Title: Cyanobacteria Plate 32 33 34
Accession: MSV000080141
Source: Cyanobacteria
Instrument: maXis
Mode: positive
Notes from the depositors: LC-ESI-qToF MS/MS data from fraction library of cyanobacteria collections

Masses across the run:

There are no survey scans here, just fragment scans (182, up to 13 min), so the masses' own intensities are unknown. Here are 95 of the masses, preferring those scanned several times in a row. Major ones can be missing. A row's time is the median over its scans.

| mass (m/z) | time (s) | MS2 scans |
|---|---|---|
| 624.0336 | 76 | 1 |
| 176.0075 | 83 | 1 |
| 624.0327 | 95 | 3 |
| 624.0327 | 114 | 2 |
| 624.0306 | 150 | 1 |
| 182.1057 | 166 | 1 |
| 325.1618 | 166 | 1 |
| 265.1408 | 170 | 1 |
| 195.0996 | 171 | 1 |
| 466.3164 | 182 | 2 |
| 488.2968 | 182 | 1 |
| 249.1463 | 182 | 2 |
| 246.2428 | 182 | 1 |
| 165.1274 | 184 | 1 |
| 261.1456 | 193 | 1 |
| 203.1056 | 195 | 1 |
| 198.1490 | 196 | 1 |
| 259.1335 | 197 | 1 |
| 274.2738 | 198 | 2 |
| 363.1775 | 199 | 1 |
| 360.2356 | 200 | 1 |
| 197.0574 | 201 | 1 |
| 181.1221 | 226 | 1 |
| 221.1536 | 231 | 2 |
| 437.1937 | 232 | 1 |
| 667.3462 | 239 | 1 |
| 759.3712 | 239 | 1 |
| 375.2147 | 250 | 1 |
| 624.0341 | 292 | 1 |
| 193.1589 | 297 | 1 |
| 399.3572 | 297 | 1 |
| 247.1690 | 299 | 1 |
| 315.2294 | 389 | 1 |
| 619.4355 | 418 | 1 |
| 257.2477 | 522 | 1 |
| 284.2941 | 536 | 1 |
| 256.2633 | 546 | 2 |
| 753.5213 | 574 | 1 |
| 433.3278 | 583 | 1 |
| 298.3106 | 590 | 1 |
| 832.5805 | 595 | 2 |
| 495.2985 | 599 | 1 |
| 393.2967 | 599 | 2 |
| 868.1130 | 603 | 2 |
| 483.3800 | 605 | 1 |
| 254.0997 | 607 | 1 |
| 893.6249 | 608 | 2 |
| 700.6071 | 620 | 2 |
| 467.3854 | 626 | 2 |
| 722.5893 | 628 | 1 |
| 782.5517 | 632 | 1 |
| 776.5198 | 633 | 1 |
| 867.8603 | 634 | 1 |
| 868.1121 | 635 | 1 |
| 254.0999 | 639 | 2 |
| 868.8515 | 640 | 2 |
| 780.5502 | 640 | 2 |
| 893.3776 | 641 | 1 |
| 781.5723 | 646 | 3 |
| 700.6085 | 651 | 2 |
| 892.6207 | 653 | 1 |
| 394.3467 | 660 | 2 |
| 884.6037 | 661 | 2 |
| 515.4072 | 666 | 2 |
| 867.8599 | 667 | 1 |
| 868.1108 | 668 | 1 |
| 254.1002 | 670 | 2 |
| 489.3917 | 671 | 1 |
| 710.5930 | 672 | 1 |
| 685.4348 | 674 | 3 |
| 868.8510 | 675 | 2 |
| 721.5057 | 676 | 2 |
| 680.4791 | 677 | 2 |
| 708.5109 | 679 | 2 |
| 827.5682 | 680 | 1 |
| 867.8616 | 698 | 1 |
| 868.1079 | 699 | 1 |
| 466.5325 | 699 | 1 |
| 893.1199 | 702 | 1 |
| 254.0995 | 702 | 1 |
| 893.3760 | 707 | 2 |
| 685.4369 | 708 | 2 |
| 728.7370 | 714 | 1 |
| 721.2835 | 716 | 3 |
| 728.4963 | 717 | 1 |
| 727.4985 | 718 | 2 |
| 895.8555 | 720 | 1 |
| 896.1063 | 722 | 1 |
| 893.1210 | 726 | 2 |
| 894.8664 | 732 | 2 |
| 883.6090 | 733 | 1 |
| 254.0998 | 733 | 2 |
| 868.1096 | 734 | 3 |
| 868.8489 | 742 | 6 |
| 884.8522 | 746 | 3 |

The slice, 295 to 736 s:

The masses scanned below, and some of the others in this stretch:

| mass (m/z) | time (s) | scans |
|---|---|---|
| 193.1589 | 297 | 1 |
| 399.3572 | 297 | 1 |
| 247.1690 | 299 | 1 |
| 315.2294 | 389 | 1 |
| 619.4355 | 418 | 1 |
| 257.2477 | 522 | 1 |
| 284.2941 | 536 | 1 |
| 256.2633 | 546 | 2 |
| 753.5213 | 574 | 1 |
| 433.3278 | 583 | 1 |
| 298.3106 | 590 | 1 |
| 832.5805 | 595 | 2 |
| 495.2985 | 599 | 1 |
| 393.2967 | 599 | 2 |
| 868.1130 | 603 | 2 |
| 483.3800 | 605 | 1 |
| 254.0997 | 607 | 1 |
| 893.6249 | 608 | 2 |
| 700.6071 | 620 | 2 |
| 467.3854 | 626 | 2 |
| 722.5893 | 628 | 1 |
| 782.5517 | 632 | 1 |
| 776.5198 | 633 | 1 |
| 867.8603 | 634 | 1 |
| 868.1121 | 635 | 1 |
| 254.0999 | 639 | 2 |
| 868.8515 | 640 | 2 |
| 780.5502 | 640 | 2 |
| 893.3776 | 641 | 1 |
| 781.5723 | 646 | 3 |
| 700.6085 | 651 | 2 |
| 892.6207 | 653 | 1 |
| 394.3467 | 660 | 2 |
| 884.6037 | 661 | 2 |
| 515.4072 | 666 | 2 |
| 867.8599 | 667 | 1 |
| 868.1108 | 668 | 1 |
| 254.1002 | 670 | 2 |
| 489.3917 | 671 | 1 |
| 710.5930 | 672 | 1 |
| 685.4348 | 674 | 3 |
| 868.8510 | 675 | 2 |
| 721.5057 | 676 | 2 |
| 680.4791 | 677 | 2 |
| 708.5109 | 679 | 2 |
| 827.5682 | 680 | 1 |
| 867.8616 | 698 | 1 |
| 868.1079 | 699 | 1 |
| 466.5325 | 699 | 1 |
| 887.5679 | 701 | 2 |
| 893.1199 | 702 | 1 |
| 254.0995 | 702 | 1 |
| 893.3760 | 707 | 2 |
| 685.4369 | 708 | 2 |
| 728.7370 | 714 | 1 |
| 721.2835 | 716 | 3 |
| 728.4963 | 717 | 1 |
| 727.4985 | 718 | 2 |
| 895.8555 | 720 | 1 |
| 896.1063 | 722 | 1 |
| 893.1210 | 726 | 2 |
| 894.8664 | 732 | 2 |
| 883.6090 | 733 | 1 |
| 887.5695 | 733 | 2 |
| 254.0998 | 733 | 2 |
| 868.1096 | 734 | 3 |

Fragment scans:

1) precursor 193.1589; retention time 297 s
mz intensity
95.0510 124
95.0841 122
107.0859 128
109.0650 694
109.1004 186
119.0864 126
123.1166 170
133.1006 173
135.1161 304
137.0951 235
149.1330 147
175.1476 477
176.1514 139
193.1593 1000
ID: Composition C13H21O+; not identified further.
Candidates for C13H20O [M+H]+, with the chance of each:
- 0.39 Ionone, CC(=O)C=CC1C(C)=CCCC1(C)C
- 0.10 pseudoionone, CC(=O)C=CC=C(C)CCC=C(C)C
- 0.04 7-methyl-4-propan-2-yl-1,3,3a,4,5,7a-hexahydroinden-2-one, CC1=CCC(C(C)C)C2CC(=O)CC12
- 0.47 none of these
Annotated peaks:
- 193.1593 precursor
- 175.1476 C13H19+ (loss of H2O)
- 149.1330 C11H17+ (loss of C2H4O)
- 137.0951 C9H13O+ (loss of C4H8)
- 135.1161 C10H15+ (loss of C3H6O)
- 133.1006 C10H13+ (loss of C3H8O)
- 123.1166 C9H15+ (loss of C4H6O)
- 119.0864 C9H11+ (loss of C4H10O)
- 109.1004 C8H13+ (loss of C5H8O)
- 109.0650 C7H9O+ (loss of C6H12)
- 107.0859 C8H11+ (loss of C5H10O)

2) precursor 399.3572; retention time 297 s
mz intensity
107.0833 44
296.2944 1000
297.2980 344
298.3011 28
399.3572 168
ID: [M+H]+ of C23H46N2O3; probably pendecamaine, CCCCCCCCCCCCCCCC(=O)NCCC[N+](C)(C)CC(=O)[O-] or a near isomer. Likely class: Carboxylic acids and derivatives.
Annotated peaks:
- 399.3572 precursor
- 296.2944 C19H38NO+

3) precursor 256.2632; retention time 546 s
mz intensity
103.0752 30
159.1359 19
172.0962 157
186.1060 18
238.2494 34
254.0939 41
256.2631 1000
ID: Tentative composition C16H34NO+.

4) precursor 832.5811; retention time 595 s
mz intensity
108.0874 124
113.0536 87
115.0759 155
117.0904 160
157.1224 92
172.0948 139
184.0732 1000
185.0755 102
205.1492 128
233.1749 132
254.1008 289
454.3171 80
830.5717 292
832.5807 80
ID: phosphatidylcholine; PC 40:7; C48H82NO8P; [M+H]+.
Annotated peaks:
- 832.5807 precursor
- 254.1008 C12H16NO5+
- 233.1749 C12H25O4+
- 184.0732 C5H15NO4P+
- 157.1224 C9H17O2+
- 117.0904 C6H13O2+
- 115.0759 C6H11O2+

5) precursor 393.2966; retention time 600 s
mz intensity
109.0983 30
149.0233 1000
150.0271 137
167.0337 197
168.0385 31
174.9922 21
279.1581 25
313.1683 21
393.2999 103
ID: C22H42NaO4+; most likely C22H42O4 as [M+Na]+. No structure assigned.

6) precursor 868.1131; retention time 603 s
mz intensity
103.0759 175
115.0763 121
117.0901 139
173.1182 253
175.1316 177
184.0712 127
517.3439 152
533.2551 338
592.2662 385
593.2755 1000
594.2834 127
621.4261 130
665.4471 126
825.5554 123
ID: Low-mass fragments fit 115.0763 C6H11O2+, 103.0759 C5H11O2+. No confident formula. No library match.

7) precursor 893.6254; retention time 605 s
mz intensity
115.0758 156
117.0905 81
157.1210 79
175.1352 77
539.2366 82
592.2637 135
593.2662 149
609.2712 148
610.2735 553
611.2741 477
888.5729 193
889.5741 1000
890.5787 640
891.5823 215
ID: Low-mass fragments fit 115.0758 C6H11O2+. No confident formula. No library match.

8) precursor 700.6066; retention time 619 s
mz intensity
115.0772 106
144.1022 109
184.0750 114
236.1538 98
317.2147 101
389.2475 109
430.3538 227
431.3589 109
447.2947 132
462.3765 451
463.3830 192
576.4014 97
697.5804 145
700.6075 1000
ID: Low-mass fragments fit 144.1022 C7H14NO2+. No confident formula. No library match.

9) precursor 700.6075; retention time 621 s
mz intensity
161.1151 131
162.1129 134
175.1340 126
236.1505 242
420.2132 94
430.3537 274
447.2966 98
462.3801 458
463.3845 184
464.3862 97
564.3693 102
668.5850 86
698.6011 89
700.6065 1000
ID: Low-mass fragments fit 162.1129 C7H16NO3+. No confident formula. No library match.

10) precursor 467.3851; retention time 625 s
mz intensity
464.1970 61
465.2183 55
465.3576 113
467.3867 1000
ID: Tentative composition C30H52NaO2+.

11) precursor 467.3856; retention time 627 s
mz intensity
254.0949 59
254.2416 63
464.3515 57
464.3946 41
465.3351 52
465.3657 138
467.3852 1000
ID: Tentative composition C30H52NaO2+.

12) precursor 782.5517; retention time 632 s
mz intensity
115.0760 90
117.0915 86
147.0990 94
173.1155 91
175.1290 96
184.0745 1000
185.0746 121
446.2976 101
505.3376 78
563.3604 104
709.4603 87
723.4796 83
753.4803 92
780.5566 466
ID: Low-mass fragments fit 117.0915 C6H13O2+, 115.0760 C6H11O2+. No confident formula. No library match.

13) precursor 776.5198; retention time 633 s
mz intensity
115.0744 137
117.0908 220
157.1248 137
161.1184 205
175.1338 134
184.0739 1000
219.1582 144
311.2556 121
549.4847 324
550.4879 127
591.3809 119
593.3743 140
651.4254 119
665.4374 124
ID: PC 36:7, C44H74NO8P, [M+H]+; phosphatidylcholine by its class-specific fragments.
Annotated peaks:
- 651.4254 C36H62NO7P+•
- 591.3809 C34H56O6P+
- 549.4847 C35H65O4+
- 219.1582 C11H23O4+
- 184.0739 C5H15NO4P+
- 175.1338 C9H19O3+
- 117.0908 C6H13O2+
- 115.0744 C6H11O2+

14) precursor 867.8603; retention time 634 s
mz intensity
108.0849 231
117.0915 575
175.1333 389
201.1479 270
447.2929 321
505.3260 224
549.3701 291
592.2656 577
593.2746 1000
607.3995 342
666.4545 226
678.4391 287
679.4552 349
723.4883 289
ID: Low-mass fragments fit 117.0915 C6H13O2+. No confident formula. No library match.

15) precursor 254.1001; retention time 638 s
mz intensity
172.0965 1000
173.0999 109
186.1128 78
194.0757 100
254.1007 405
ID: C10H17NNaO5+; most likely C10H17NO5 as [M+Na]+. No structure assigned. Likely class: Carboxylic acids and derivatives.
Candidates for C10H17NO5 [M+Na]+, with the chance of each:
- 0.42 2-[acetyl(2-acetyloxyethyl)amino]ethyl acetate, CC(=O)OCCN(CCOC(C)=O)C(C)=O
- 0.04 (2-acetamido-3-acetyloxybutyl) acetate, CC(=O)NC(COC(C)=O)C(C)OC(C)=O
- 0.03 CC(=O)OCC(COC(C)=O)N(C)C(C)=O (in silico)
- 0.51 none of these
Annotated peaks:
- 254.1007 precursor
- 186.1128 C9H16NO3+ (loss of CHNaO2)
- 172.0965 C8H14NO3+ (loss of C2H3NaO2)

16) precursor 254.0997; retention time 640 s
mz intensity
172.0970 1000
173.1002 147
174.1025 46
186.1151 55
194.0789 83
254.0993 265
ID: C10H17NNaO5+; most likely C10H17NO5 as [M+Na]+. No structure assigned. Likely class: Carboxylic acids and derivatives.
Candidates for C10H17NO5 [M+Na]+, with the chance of each:
- 0.42 2-[acetyl(2-acetyloxyethyl)amino]ethyl acetate, CC(=O)OCCN(CCOC(C)=O)C(C)=O
- 0.04 (2-acetamido-3-acetyloxybutyl) acetate, CC(=O)NC(COC(C)=O)C(C)OC(C)=O
- 0.03 CC(=O)OCC(COC(C)=O)N(C)C(C)=O (in silico)
- 0.51 none of these
Annotated peaks:
- 254.0993 precursor
- 194.0789 C8H13NNaO3+ (loss of C2H4O2)
- 172.0970 C8H14NO3+ (loss of C2H3NaO2)

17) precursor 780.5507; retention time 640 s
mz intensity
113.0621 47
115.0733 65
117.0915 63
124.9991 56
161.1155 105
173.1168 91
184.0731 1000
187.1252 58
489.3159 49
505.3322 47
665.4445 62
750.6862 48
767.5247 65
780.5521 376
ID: Lipid: PC 36:5 (C44H78NO8P, [M+H]+). Only the total of carbons and double bonds is known.
Annotated peaks:
- 780.5521 precursor
- 489.3159 C29H46O4P+
- 184.0731 C5H15NO4P+
- 173.1168 C9H17O3+
- 124.9991 C2H6O4P+
- 117.0915 C6H13O2+

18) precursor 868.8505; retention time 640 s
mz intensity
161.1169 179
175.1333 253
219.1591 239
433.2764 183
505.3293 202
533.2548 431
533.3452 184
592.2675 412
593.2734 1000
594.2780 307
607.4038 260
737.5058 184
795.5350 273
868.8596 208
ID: No confident formula. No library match.

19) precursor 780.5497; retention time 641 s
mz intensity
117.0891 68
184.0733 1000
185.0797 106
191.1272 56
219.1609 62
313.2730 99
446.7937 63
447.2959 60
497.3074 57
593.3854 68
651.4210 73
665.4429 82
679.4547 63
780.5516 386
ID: Tentatively the lipid PC 36:5 (C44H78NO8P, [M+H]+).
Annotated peaks:
- 780.5516 precursor
- 313.2730 C19H37O3+
- 191.1272 C9H19O4+
- 185.0797 C9H13O4+
- 184.0733 C5H15NO4P+

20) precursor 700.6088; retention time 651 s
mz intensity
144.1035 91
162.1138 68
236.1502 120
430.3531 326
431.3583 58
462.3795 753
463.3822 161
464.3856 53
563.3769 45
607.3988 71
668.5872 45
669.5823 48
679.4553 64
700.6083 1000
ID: Composition C41H82NO7+; not identified further.
Annotated peaks:
- 700.6083 precursor
- 462.3795 C25H52NO6+
- 430.3531 C24H48NO5+
- 236.1502 C10H22NO5+

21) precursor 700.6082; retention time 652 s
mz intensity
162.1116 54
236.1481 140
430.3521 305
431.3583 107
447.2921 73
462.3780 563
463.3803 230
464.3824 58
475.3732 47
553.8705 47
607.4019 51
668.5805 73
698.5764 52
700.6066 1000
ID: Tentative composition C41H82NO7+.
Annotated peaks:
- 700.6066 precursor
- 668.5805 C40H78NO6+ (loss of CH4O)
- 462.3780 C25H52NO6+
- 430.3521 C24H48NO5+
- 236.1481 C10H22NO5+
- 162.1116 C7H16NO3+

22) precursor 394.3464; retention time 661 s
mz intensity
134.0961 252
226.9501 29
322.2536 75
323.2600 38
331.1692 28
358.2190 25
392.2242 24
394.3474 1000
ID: Tentatively DODPA, CC(C)(C)CC(C)(C)c1ccc(Nc2ccc(C(C)(C)CC(C)(C)C)cc2)cc1 (C28H43N, [M+H]+). Likely class: Benzene and substituted derivatives.
Candidates for C28H43N [M+H]+, with the chance of each:
- 0.68 DODPA, CC(C)(C)CC(C)(C)c1ccc(Nc2ccc(C(C)(C)CC(C)(C)C)cc2)cc1
- 0.12 CCCCCC(C)(C)c1ccc(Nc2ccc(C(C)(C)CCCCC)cc2)cc1
- 0.04 CCC(C)(C)C(C)(C)c1ccc(Nc2ccc(C(C)(C)C(C)(C)CC)cc2)cc1
- 0.16 none of these
Annotated peaks:
- 394.3474 precursor
- 323.2600 C23H33N+•
- 322.2536 C23H32N+ (loss of C5H12)
- 134.0961 C9H12N+

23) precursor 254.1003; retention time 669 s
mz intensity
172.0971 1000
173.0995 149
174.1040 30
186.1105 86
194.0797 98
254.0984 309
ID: C10H17NNaO5+; most likely C10H17NO5 as [M+Na]+. No structure assigned. Likely class: Carboxylic acids and derivatives.
Candidates for C10H17NO5 [M+Na]+, with the chance of each:
- 0.42 2-[acetyl(2-acetyloxyethyl)amino]ethyl acetate, CC(=O)OCCN(CCOC(C)=O)C(C)=O
- 0.04 (2-acetamido-3-acetyloxybutyl) acetate, CC(=O)NC(COC(C)=O)C(C)OC(C)=O
- 0.03 CC(=O)OCC(COC(C)=O)N(C)C(C)=O (in silico)
- 0.51 none of these
Annotated peaks:
- 254.0984 precursor
- 194.0797 C8H13NNaO3+ (loss of C2H4O2)
- 172.0971 C8H14NO3+ (loss of C2H3NaO2)

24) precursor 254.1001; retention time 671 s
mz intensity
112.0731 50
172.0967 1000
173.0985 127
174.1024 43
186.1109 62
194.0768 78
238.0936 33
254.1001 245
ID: C10H17NNaO5+; most likely C10H17NO5 as [M+Na]+. No structure assigned. Likely class: Carboxylic acids and derivatives.
Candidates for C10H17NO5 [M+Na]+, with the chance of each:
- 0.42 2-[acetyl(2-acetyloxyethyl)amino]ethyl acetate, CC(=O)OCCN(CCOC(C)=O)C(C)=O
- 0.04 (2-acetamido-3-acetyloxybutyl) acetate, CC(=O)NC(COC(C)=O)C(C)OC(C)=O
- 0.03 CC(=O)OCC(COC(C)=O)N(C)C(C)=O (in silico)
- 0.51 none of these
Annotated peaks:
- 254.1001 precursor
- 172.0967 C8H14NO3+ (loss of C2H3NaO2)
- 112.0731 C4H11NNaO+

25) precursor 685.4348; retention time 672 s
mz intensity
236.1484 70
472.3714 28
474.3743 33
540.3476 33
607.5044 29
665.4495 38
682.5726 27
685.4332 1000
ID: Tentative composition C42H63NaO4P+. This ion alone may not settle the call.

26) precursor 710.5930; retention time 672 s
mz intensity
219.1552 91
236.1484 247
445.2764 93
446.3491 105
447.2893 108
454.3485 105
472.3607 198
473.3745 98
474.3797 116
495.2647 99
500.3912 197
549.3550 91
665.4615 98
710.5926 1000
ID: Tentative composition C42H80NO7+.

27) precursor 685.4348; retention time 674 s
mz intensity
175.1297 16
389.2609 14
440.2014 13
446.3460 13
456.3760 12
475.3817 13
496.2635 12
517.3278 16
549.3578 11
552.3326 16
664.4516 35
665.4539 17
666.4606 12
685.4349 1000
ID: Tentative composition C42H63NaO4P+. This ion alone may not settle the call.

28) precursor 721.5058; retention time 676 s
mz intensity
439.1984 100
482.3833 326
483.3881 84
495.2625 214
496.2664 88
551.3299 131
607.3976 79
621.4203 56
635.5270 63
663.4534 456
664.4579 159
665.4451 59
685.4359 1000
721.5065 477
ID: Tentative composition C44H70N2O4P+. This ion alone may not settle the call.

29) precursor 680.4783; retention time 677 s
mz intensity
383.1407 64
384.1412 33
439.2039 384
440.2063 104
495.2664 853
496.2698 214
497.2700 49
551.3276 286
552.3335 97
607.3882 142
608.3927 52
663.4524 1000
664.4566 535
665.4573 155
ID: Likely Tris(2,4-di-tert-butylphenyl)phosphate, CC(C)(C)c1ccc(OP(=O)(Oc2ccc(C(C)(C)C)cc2C(C)(C)C)Oc2ccc(C(C)(C)C)cc2C(C)(C)C)c(C(C)(C)C)c1 (C42H63O4P, [M+NH4]+). Likely class: Organic phosphoric acids and derivatives.
Candidates for C42H63O4P [M+NH4]+, with the chance of each:
- 0.83 Tris(2,4-di-tert-butylphenyl)phosphate, CC(C)(C)c1ccc(OP(=O)(Oc2ccc(C(C)(C)C)cc2C(C)(C)C)Oc2ccc(C(C)(C)C)cc2C(C)(C)C)c(C(C)(C)C)c1
- 0.17 none of these
Annotated peaks:
- 664.4566 C42H65O4P+•
- 663.4524 C42H64O4P+ (loss of NH3)
- 607.3882 C38H56O4P+ (loss of C4H11N)
- 551.3276 C34H48O4P+
- 495.2664 C30H40O4P+
- 439.2039 C26H32O4P+
- 383.1407 C22H24O4P+

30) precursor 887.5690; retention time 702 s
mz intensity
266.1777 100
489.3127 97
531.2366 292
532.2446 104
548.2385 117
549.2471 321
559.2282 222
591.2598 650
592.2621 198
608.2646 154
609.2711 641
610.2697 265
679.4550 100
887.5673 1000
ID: Tentative composition C55H75N4O6+. Likely class: Tetrapyrroles and derivatives.
Candidates for C55H74N4O6 [M+H]+, with the chance of each:
- 0.14 Bacteriochlorophyll B, CC=C1c2cc3[nH]c4c(c3C)C(=O)C(C(=O)OC)c4c3nc(cc4[nH]c(cc(n2)C1C)c(C(C)=O)c4C)C(C)C3CCC(=O)OCC=C(C)CCCC(C)CCCC(C)CCCC(C)C
- 0.05 C=Cc1c(=CO)c2cc3nc(c4c5nc(cc6[nH]c(cc1[nH]2)c(C)c6CC)=C(C)C5=C(O)C4C(=O)OC)C(CCC(=O)OCC=C(C)CCCC(C)CCCC(C)CCCC(C)C)C3C
- 0.04 C=Cc1c2[nH]c(c1C)C=C1NC(=C3c4[nH]c(c(C)c4C(=O)C3C(=O)OC)C=c3[nH]c(c(C=O)c3CC)=C2)C(CCC(=O)OCC=C(C)CCCC(C)CCCC(C)CCCC(C)C)C1C
- 0.03 C=Cc1c(C)c2cc3nc(c4c5[nH]c(cc6nc(cc1[nH]2)C(CO)=C6CC)c(C)c5C(O)=C4C(=O)OC)C(CCC(=O)OCC=C(C)CCCC(C)CCCC(C)CCCC(C)C)C3C
- 0.74 none of these
Annotated peaks:
- 887.5673 precursor
- 609.2711 C35H37N4O6+
- 608.2646 C35H36N4O6+•
- 591.2598 C35H35N4O5+
- 549.2471 C33H33N4O4+
- 548.2385 C33H32N4O4+•
- 531.2366 C33H31N4O3+
- 266.1777 C18H22N2+•

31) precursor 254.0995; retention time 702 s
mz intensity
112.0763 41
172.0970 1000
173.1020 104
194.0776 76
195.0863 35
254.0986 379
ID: C10H17NNaO5+; most likely C10H17NO5 as [M+Na]+. No structure assigned. Likely class: Carboxylic acids and derivatives.
Candidates for C10H17NO5 [M+Na]+, with the chance of each:
- 0.42 2-[acetyl(2-acetyloxyethyl)amino]ethyl acetate, CC(=O)OCCN(CCOC(C)=O)C(C)=O
- 0.04 (2-acetamido-3-acetyloxybutyl) acetate, CC(=O)NC(COC(C)=O)C(C)OC(C)=O
- 0.03 CC(=O)OCC(COC(C)=O)N(C)C(C)=O (in silico)
- 0.51 none of these
Annotated peaks:
- 254.0986 precursor
- 194.0776 C8H13NNaO3+ (loss of C2H4O2)
- 172.0970 C8H14NO3+ (loss of C2H3NaO2)
- 112.0763 C6H10NO+

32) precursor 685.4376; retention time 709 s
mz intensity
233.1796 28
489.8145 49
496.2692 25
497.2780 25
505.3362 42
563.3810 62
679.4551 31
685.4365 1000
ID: Tentative composition C42H63NaO4P+. This ion alone may not settle the call.

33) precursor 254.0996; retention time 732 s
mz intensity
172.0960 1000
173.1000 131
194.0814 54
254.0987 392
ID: C10H17NNaO5+; most likely C10H17NO5 as [M+Na]+. No structure assigned. Likely class: Carboxylic acids and derivatives.
Candidates for C10H17NO5 [M+Na]+, with the chance of each:
- 0.42 2-[acetyl(2-acetyloxyethyl)amino]ethyl acetate, CC(=O)OCCN(CCOC(C)=O)C(C)=O
- 0.04 (2-acetamido-3-acetyloxybutyl) acetate, CC(=O)NC(COC(C)=O)C(C)OC(C)=O
- 0.03 CC(=O)OCC(COC(C)=O)N(C)C(C)=O (in silico)
- 0.51 none of these
Annotated peaks:
- 254.0987 precursor
- 194.0814 C10H12NO3+
- 172.0960 C8H14NO3+ (loss of C2H3NaO2)

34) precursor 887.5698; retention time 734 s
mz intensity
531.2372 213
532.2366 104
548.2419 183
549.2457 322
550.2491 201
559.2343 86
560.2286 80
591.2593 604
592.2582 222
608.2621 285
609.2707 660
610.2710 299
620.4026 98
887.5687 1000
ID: C55H75N4O6+; most likely C55H74N4O6 as [M+H]+. No structure assigned. Likely class: Tetrapyrroles and derivatives.
Candidates for C55H74N4O6 [M+H]+, with the chance of each:
- 0.20 Bacteriochlorophyll B, CC=C1c2cc3[nH]c4c(c3C)C(=O)C(C(=O)OC)c4c3nc(cc4[nH]c(cc(n2)C1C)c(C(C)=O)c4C)C(C)C3CCC(=O)OCC=C(C)CCCC(C)CCCC(C)CCCC(C)C
- 0.05 C=Cc1c2[nH]c(c1C)C=C1NC(=C3c4[nH]c(c(C)c4C(=O)C3C(=O)OC)C=c3[nH]c(c(C=O)c3CC)=C2)C(CCC(=O)OCC=C(C)CCCC(C)CCCC(C)CCCC(C)C)C1C
- 0.75 none of these
Annotated peaks:
- 887.5687 precursor
- 609.2707 C35H37N4O6+
- 608.2621 C35H36N4O6+•
- 592.2582 C36H36N2O6+•
- 591.2593 C35H35N4O5+
- 560.2286 C35H32N2O5+•
- 559.2343 C34H31N4O4+
- 550.2491 C34H34N2O5+•
- 549.2457 C33H33N4O4+
- 548.2419 C35H34NO5+
- 532.2366 C34H32N2O4+•
- 531.2372 C33H31N4O3+

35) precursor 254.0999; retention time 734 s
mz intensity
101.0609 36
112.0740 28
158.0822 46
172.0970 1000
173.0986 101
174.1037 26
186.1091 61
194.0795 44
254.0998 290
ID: C10H17NNaO5+; most likely C10H17NO5 as [M+Na]+. No structure assigned. Likely class: Carboxylic acids and derivatives.
Candidates for C10H17NO5 [M+Na]+, with the chance of each:
- 0.42 2-[acetyl(2-acetyloxyethyl)amino]ethyl acetate, CC(=O)OCCN(CCOC(C)=O)C(C)=O
- 0.04 (2-acetamido-3-acetyloxybutyl) acetate, CC(=O)NC(COC(C)=O)C(C)OC(C)=O
- 0.03 CC(=O)OCC(COC(C)=O)N(C)C(C)=O (in silico)
- 0.51 none of these
Annotated peaks:
- 254.0998 precursor
- 194.0795 C8H13NNaO3+ (loss of C2H4O2)
- 172.0970 C8H14NO3+ (loss of C2H3NaO2)
- 158.0822 C7H12NO3+ (loss of C3H5NaO2)

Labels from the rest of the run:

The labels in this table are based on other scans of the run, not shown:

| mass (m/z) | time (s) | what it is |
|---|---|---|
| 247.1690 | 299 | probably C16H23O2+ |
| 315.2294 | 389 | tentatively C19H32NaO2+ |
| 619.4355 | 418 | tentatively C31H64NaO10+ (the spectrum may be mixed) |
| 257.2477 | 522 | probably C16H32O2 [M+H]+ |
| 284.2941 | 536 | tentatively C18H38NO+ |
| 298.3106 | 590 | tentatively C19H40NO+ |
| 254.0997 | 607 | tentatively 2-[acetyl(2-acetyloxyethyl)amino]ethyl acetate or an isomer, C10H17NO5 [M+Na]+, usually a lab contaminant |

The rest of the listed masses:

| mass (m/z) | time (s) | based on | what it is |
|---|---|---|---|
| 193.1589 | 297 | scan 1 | C13H21O+ |
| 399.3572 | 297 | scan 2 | likely pendecamaine or an isomer, C23H46N2O3 [M+H]+, usually a lab contaminant |
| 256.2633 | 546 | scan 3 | tentatively C16H34NO+ |
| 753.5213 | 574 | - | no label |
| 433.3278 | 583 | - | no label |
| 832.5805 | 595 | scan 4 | PC 40:7, C48H82NO8P [M+H]+ |
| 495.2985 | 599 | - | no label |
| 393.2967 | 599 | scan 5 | probably C22H42O4 [M+Na]+ |
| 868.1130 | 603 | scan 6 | no label |
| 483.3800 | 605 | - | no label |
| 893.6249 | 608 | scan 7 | no label |
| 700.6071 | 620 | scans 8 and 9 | no label |
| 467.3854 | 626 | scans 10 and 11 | tentatively C30H52NaO2+ |
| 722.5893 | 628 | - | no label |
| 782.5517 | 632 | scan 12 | no label |
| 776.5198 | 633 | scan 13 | PC 36:7, C44H74NO8P [M+H]+ |
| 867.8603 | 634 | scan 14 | no label |
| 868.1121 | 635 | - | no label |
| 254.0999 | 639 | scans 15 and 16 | probably C10H17NO5 [M+Na]+ |
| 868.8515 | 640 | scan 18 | no label |
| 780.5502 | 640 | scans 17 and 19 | PC 36:5, C44H78NO8P [M+H]+ |
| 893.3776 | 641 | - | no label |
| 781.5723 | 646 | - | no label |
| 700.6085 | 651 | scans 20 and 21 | C41H82NO7+ |
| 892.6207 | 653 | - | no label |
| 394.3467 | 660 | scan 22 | tentatively DODPA, C28H43N [M+H]+, usually a lab contaminant |
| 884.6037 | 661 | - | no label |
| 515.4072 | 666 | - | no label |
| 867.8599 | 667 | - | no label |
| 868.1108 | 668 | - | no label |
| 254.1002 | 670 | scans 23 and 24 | probably C10H17NO5 [M+Na]+ |
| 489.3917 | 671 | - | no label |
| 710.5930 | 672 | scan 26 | tentatively C42H80NO7+ |
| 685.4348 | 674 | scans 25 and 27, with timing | probably [M+Na]+ of the molecule that gives 680.4791 (likely Tris(2,4-di-tert-butylphenyl)phosphate), usually a lab contaminant |
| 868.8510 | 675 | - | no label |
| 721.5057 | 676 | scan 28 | tentatively C44H70N2O4P+ |
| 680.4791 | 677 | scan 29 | likely Tris(2,4-di-tert-butylphenyl)phosphate, C42H63O4P [M+NH4]+, usually a lab contaminant |
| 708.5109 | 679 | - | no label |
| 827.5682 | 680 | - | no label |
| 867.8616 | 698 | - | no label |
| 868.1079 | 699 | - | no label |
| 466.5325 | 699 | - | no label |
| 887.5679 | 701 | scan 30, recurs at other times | tentatively C55H75N4O6+ (perhaps background, or a peak's tail) |
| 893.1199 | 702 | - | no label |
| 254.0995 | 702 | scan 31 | probably C10H17NO5 [M+Na]+ |
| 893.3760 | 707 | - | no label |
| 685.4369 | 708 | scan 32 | tentatively C42H63NaO4P+ |
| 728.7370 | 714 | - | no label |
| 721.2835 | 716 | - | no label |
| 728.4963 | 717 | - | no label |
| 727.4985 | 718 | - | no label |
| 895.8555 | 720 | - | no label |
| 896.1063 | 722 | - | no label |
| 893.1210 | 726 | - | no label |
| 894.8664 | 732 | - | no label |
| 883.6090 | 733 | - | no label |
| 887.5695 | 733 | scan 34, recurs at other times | probably C55H74N4O6 [M+H]+ (perhaps background, or a peak's tail) |
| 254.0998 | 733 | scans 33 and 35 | probably C10H17NO5 [M+Na]+ |
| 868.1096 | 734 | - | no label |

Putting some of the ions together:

- At 677 s, 2 masses probably come from one molecule, likely Tris(2,4-di-tert-butylphenyl)phosphate (C42H63O4P), usually a lab contaminant: 680.4791 [M+NH4]+ and 685.4348 [M+Na]+.